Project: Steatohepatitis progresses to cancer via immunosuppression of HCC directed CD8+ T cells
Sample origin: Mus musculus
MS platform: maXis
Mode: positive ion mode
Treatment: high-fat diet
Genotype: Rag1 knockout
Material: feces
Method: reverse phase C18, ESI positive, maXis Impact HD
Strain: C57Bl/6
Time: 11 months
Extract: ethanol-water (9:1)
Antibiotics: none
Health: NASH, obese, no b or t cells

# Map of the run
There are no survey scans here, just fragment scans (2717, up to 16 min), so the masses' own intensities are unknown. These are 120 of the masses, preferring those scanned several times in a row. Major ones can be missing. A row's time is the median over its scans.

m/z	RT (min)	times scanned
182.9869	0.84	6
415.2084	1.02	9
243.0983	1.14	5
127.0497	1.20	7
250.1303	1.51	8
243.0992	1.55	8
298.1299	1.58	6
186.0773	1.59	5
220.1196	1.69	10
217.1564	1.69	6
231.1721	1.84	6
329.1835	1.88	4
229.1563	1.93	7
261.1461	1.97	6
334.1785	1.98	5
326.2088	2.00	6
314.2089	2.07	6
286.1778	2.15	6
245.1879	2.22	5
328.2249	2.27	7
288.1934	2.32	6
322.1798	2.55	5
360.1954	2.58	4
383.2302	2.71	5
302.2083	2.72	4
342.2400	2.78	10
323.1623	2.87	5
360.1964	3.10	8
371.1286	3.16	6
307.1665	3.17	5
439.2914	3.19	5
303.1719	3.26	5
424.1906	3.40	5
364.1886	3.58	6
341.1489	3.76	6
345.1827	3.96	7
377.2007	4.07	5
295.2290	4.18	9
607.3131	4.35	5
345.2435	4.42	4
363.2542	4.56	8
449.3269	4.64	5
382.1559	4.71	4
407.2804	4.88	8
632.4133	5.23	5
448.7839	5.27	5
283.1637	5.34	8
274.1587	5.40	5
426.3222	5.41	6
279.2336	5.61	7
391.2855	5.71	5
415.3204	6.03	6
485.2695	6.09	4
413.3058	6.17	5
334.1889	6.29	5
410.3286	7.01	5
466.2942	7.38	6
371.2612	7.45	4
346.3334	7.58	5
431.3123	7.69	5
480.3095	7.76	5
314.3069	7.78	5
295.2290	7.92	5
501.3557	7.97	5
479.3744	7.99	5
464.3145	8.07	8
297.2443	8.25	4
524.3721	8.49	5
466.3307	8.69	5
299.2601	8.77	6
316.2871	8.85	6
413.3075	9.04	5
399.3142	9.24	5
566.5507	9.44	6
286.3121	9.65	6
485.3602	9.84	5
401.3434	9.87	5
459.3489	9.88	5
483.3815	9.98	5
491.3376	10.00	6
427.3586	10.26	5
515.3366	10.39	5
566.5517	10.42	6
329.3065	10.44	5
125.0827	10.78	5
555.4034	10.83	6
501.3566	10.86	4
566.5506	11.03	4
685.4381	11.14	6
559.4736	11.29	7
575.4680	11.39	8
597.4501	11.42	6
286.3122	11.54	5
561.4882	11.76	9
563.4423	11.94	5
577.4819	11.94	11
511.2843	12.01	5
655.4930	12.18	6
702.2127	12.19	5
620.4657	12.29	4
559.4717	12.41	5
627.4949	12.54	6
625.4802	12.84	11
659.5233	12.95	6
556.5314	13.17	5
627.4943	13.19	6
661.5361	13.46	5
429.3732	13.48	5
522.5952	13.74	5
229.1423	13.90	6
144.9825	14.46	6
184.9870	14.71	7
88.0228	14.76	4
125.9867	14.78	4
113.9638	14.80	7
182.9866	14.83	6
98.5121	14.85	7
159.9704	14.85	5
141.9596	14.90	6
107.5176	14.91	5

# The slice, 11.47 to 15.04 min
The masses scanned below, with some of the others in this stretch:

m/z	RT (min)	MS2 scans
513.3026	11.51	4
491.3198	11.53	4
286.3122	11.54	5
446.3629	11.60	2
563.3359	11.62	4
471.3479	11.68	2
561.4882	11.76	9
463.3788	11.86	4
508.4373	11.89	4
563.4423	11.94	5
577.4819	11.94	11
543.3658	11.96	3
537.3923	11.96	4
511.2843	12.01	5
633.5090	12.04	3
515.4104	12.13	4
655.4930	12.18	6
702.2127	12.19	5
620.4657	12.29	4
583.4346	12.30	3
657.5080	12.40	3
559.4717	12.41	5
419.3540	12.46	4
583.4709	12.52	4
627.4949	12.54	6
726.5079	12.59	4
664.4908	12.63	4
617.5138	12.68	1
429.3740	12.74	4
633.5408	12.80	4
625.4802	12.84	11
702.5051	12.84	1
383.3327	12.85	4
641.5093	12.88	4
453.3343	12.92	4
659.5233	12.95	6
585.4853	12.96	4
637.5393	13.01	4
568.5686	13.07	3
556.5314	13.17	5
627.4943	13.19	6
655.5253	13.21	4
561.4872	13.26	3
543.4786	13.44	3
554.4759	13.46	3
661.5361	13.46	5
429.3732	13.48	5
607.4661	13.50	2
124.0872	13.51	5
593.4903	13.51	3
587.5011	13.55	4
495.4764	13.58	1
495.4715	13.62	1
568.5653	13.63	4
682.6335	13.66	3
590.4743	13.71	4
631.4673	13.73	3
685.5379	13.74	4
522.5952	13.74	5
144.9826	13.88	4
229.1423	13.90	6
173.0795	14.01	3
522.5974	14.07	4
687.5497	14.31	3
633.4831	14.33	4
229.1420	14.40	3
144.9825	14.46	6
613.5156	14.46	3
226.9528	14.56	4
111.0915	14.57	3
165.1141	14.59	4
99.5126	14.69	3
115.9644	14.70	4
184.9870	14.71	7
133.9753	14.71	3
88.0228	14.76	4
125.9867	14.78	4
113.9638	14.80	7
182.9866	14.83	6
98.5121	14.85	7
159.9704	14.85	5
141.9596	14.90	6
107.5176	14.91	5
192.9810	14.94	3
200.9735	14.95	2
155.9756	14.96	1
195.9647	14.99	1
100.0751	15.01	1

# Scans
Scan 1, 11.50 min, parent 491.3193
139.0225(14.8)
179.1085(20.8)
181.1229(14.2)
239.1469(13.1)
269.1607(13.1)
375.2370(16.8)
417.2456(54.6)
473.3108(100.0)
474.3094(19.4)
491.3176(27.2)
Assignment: Candidate ion formulas, none certain: C25H47O9+, score 0.75. If right, neutral C25H46O9, [M+H]+. Assuming C25H47O9+: assigned product ions: 473.3108 C25H45O8+, 417.2456 C21H37O8+, 375.2370 C19H35O7+, 269.1607 C11H25O7+, 239.1469 C10H23O6+, 181.1229 C11H17O2+, 179.1085 C11H15O2+, 139.0225 C3H7O6+. Precursor loses H2O to 473.3108.

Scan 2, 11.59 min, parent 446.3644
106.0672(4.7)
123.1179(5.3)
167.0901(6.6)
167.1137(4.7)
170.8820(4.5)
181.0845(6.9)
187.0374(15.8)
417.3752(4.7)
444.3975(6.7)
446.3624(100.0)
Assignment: Tentative composition C28H48NO3+.

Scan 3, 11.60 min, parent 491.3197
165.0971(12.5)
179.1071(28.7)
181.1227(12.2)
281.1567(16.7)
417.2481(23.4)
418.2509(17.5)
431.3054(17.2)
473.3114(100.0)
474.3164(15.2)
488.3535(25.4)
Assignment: Precursor loses H2O to 473.3114.

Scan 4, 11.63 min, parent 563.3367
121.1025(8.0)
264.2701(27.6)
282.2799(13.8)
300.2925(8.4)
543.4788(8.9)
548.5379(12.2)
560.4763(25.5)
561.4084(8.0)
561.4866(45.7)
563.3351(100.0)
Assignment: Small ions: 121.1025 C9H13+.

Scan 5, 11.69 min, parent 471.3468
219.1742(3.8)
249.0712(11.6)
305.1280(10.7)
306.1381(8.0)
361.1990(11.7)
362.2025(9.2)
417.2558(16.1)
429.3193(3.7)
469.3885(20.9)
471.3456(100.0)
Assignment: Tentative composition C30H47O4+.

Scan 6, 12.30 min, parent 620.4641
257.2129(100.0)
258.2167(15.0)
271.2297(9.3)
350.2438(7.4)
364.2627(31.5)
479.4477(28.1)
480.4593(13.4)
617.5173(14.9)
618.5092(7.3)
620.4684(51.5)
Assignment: C33H67NO7P+; most likely C33H66NO7P as [M+H]+. No structure assigned. Confidence 0.97. Likely class: Glycerophospholipids.
Peak formulas, by exact mass: 620.4684 = C33H67NO7P+ precursor; 479.4477 = C31H59O3+; 364.2627 = C18H39NO4P+; 350.2438 = C17H37NO4P+; 257.2129 = C15H29O3+

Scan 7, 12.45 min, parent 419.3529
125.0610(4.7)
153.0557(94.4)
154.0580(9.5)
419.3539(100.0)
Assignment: C27H47O3+; most likely C27H46O3 as [M+H]+. No structure assigned. Confidence 0.91.
Peak formulas, by exact mass: 419.3539 = C27H47O3+ precursor; 153.0557 = C8H9O3+; 125.0610 = C7H9O2+
Structure candidates for C27H46O3 [M+H]+, most likely first: CCCCCCCCCCCCCCCCCCCCC1=CC(=O)C=C(OC)C1=O (in silico), p=0.08; COc1c(O)cc(O)cc1CCC(C)CCCC(C)CCCC(C)CCC=C(C)C, p=0.04; other, p=0.88

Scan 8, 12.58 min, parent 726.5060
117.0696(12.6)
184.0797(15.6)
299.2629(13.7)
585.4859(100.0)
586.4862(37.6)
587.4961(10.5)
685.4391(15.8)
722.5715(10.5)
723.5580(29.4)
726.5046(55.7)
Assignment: Level 3: PE 35:4 | C40H72NO8P | [M+H]+. Sum composition; the individual chains are not resolved.
Peak formulas, by exact mass: 726.5046 = C40H73NO8P+ precursor; 586.4862 = C37H64NO4+; 585.4859 = C38H65O4+; 117.0696 = C9H9+

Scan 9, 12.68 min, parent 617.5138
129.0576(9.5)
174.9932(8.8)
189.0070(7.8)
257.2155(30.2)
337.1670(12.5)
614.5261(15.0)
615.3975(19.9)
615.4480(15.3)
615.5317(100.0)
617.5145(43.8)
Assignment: Tentative composition C39H69O5+. Another ion of the same compound would help confirm this. Much of the strong signal is not assigned to this ion.

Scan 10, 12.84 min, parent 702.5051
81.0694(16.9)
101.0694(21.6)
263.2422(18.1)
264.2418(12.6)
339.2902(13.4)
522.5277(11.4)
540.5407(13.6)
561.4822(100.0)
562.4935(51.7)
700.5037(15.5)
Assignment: Level 3: PE 33:2 | C38H72NO8P | [M+H]+.
Peak formulas, by exact mass: 562.4935 = C32H69NO4P+; 522.5277 = C34H68NO2+; 339.2902 = C21H39O3+; 81.0694 = C6H9+

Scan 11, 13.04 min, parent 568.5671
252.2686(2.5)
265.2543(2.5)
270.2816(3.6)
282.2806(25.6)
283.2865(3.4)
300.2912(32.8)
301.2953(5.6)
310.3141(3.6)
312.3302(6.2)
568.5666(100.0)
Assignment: The ion is C36H74NO3+. Confidence 0.92.
Peak formulas, by exact mass: 568.5666 = C36H74NO3+ precursor; 300.2912 = C18H38NO2+; 282.2806 = C18H36NO+; 270.2816 = C17H36NO+; 265.2543 = C18H33O+; 252.2686 = C17H34N+

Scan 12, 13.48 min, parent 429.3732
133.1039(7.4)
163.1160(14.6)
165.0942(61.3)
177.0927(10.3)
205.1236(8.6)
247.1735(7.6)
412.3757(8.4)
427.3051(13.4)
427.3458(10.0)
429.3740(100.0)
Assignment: Tentative composition C29H49O2+.

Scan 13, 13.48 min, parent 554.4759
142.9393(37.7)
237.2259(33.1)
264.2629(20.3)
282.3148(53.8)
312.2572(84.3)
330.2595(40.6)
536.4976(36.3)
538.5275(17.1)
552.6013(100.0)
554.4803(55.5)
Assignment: The ion is C33H64NO5+. A better scan would help confirm this. Much of the strong signal is not assigned to this ion.

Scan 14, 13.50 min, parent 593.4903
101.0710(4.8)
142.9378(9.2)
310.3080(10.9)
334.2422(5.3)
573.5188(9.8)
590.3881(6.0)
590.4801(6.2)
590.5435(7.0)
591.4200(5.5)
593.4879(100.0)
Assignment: Tentative composition C38H66NaO3+. Another ion of the same compound would help confirm this.

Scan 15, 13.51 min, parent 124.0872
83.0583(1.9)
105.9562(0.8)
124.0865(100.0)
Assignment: The ion is C6H10N3+. A better scan would help confirm this.

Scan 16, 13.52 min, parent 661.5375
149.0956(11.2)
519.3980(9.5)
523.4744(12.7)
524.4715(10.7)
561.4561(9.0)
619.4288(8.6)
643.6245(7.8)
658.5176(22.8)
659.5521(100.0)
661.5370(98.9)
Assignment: Tentative composition C41H73O6+. A better scan would help confirm this.

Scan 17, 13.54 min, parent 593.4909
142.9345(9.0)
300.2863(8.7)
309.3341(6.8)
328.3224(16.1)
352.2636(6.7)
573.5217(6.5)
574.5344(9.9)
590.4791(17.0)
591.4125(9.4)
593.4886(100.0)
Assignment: Tentative composition C38H66NaO3+. Another ion of the same compound would help confirm this.

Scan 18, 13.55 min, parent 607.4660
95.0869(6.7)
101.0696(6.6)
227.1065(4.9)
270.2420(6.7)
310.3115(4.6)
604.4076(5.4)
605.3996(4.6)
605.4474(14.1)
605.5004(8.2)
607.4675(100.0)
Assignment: Small ions: 101.0696 C4H9N2O+, 95.0869 C7H11+.

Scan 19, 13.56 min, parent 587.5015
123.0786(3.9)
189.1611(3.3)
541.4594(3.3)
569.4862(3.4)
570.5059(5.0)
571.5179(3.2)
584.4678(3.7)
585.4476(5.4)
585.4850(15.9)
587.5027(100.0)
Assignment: Tentative composition C38H67O4+. A better scan would help confirm this.

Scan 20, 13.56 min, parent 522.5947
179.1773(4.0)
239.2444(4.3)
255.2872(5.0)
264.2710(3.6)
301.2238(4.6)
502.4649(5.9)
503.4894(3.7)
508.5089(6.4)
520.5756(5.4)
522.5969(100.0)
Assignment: Tentative composition C36H76N+. A better scan would help confirm this.

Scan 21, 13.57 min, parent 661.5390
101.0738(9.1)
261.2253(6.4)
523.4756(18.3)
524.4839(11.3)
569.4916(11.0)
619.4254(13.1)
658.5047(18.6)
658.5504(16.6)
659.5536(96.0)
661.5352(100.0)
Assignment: Tentative composition C41H73O6+. A better scan would help confirm this.

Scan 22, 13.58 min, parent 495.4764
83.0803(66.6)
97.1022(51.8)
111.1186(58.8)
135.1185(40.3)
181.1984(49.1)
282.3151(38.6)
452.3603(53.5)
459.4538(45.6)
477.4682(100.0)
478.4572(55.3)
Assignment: Precursor loses H2O to 477.4682, 2 H2O to 459.4538. Small ions: 135.1185 C10H15+, 97.1022 C7H13+.

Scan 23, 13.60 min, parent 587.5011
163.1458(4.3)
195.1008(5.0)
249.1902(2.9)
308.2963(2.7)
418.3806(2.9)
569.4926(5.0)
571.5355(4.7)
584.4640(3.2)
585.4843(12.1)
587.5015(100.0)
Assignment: Tentative composition C38H67O4+. A better scan would help confirm this.

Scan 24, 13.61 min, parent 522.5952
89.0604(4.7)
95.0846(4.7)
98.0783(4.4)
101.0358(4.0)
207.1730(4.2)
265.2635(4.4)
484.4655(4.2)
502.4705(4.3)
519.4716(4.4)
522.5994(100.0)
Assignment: Tentative composition C36H76N+. A better scan would help confirm this.

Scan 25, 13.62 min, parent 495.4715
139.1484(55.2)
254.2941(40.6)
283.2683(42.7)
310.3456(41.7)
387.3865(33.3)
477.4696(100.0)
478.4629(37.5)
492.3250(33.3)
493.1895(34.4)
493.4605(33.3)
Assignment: Small ions: 139.1484 C10H19+.

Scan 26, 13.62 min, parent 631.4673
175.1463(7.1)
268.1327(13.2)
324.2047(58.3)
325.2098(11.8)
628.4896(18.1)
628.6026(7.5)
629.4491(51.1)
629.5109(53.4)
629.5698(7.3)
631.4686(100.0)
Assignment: Tentative composition C40H64NaO4+. Another ion of the same compound would help confirm this.

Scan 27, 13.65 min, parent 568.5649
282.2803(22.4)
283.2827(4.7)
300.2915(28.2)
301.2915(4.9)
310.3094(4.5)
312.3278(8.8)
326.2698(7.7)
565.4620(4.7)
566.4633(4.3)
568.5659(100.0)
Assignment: The ion is C36H74NO3+. Confidence 0.92.
Peak formulas, by exact mass: 568.5659 = C36H74NO3+ precursor; 312.3278 = C20H42NO+; 310.3094 = C20H40NO+; 301.2915 = C22H37+; 300.2915 = C18H38NO2+; 282.2803 = C18H36NO+

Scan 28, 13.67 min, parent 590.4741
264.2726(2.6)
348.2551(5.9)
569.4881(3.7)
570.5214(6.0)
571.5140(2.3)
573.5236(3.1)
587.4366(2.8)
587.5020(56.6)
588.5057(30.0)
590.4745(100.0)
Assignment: Tentative composition C34H65NNaO5+.

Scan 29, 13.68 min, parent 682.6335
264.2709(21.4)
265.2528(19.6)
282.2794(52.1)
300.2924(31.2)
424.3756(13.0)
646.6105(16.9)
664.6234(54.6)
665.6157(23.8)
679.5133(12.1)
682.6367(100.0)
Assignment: C42H84NO5+; most likely C42H83NO5 as [M+H]+. No structure assigned. Confidence 0.84.
Peak formulas, by exact mass: 682.6367 = C42H84NO5+ precursor; 664.6234 = C42H82NO4+ (H2O lost); 646.6105 = C42H80NO3+ (2 H2O lost); 424.3756 = C26H50NO3+; 300.2924 = C18H38NO2+; 282.2794 = C18H36NO+; 265.2528 = C18H33O+; 264.2709 = C18H34N+

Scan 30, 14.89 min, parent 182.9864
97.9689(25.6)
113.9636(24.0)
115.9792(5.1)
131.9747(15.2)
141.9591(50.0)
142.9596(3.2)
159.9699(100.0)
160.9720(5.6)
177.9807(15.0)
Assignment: Reads as inorganic or metal-containing ion. Confidence 0.80.

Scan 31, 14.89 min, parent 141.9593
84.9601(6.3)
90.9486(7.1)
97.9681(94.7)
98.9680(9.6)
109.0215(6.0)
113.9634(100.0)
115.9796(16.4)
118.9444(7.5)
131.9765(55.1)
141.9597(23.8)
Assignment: Reads as inorganic or metal-containing ion. Confidence 0.80.

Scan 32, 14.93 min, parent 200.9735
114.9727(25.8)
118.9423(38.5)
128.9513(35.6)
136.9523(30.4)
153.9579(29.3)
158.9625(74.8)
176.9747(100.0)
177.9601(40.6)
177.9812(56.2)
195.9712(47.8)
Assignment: Reads as inorganic or metal-containing ion. A better scan would help confirm this. Confidence 0.78.

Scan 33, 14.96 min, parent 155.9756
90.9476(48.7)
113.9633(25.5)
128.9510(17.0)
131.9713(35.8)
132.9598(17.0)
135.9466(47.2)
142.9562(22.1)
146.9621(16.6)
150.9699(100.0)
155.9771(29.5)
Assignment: Reads as inorganic or metal-containing ion. A better scan would help confirm this. Confidence 0.77.

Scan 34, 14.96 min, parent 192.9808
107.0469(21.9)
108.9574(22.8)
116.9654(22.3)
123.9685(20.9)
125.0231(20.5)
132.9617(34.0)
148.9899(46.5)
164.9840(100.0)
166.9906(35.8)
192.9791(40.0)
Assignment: Tentative composition C5H5O6S+. A better scan would help confirm this. Much of the strong signal is not assigned to this ion.

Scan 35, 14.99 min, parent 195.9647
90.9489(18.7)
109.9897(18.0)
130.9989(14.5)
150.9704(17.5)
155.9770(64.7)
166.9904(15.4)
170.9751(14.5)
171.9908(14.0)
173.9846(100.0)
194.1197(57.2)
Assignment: Reads as inorganic or metal-containing ion. A better scan would help confirm this. Confidence 0.77.

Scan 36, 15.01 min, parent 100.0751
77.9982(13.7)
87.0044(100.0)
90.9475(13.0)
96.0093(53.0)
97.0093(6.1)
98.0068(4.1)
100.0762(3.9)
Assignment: Tentative composition C5H10NO+. A better scan would help confirm this. Much of the strong signal is not assigned to this ion.

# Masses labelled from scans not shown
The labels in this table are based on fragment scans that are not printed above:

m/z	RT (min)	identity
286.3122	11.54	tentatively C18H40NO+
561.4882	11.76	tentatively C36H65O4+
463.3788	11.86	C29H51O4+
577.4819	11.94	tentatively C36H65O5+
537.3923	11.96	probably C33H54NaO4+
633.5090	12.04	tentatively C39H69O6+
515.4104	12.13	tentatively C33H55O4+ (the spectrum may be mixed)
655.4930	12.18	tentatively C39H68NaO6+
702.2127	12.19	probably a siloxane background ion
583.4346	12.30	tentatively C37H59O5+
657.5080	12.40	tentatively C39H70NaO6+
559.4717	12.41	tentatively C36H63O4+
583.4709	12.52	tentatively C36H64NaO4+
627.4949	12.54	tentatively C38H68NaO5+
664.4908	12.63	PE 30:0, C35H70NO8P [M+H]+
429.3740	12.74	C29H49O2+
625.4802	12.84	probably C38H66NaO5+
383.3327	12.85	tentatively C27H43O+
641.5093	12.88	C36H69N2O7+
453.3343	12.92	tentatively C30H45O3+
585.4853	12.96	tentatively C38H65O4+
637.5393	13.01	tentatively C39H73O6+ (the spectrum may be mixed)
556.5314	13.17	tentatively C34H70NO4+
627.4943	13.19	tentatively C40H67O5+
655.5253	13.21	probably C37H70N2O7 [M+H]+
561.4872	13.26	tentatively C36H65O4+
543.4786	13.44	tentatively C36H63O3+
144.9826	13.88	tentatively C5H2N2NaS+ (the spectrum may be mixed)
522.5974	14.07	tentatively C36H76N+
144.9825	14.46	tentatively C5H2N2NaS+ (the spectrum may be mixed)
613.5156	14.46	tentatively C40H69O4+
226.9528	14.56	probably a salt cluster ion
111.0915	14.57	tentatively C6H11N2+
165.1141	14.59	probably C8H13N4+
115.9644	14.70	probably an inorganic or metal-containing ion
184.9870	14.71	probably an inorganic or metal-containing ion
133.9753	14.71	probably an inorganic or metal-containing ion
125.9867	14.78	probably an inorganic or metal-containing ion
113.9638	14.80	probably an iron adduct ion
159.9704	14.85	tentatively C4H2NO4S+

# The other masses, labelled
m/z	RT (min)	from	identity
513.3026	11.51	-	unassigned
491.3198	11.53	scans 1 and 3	unassigned
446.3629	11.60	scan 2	tentatively C28H48NO3+
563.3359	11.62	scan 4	unassigned
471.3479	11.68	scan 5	tentatively C30H47O4+
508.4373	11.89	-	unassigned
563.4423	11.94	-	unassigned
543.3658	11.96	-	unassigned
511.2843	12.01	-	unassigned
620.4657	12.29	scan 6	probably C33H66NO7P [M+H]+
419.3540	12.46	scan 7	probably C27H46O3 [M+H]+
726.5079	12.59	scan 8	PE 35:4, C40H72NO8P [M+H]+
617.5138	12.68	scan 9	tentatively C39H69O5+ (the spectrum may be mixed)
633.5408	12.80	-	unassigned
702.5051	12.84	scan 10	PE 33:2, C38H72NO8P [M+H]+
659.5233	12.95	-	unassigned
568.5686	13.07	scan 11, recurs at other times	C36H74NO3+ (perhaps background, or a peak's tail)
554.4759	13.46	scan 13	probably C33H64NO5+ (the spectrum may be mixed)
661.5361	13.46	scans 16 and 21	tentatively C41H73O6+
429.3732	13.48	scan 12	tentatively C29H49O2+
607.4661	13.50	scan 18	unassigned
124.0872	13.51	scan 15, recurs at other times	probably C6H10N3+ (perhaps background, or a peak's tail)
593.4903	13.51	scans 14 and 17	tentatively C38H66NaO3+
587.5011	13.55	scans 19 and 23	tentatively C38H67O4+
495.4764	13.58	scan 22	unassigned
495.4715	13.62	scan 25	unassigned
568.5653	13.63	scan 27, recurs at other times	C36H74NO3+ (perhaps background, or a peak's tail)
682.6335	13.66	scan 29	probably C42H83NO5 [M+H]+
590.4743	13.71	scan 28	tentatively C34H65NNaO5+
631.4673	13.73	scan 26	tentatively C40H64NaO4+
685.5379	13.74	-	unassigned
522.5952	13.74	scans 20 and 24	tentatively C36H76N+
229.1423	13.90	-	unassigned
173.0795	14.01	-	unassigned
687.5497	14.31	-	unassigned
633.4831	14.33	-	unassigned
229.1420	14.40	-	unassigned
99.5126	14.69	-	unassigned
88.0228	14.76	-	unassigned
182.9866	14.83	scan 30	probably an inorganic or metal-containing ion
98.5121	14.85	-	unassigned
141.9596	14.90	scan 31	probably an inorganic or metal-containing ion
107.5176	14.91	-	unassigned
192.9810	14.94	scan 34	tentatively C5H5O6S+ (the spectrum may be mixed)
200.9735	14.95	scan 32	probably an inorganic or metal-containing ion
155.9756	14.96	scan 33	probably an inorganic or metal-containing ion
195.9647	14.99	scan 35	probably an inorganic or metal-containing ion
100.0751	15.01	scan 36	tentatively C5H10NO+ (the spectrum may be mixed)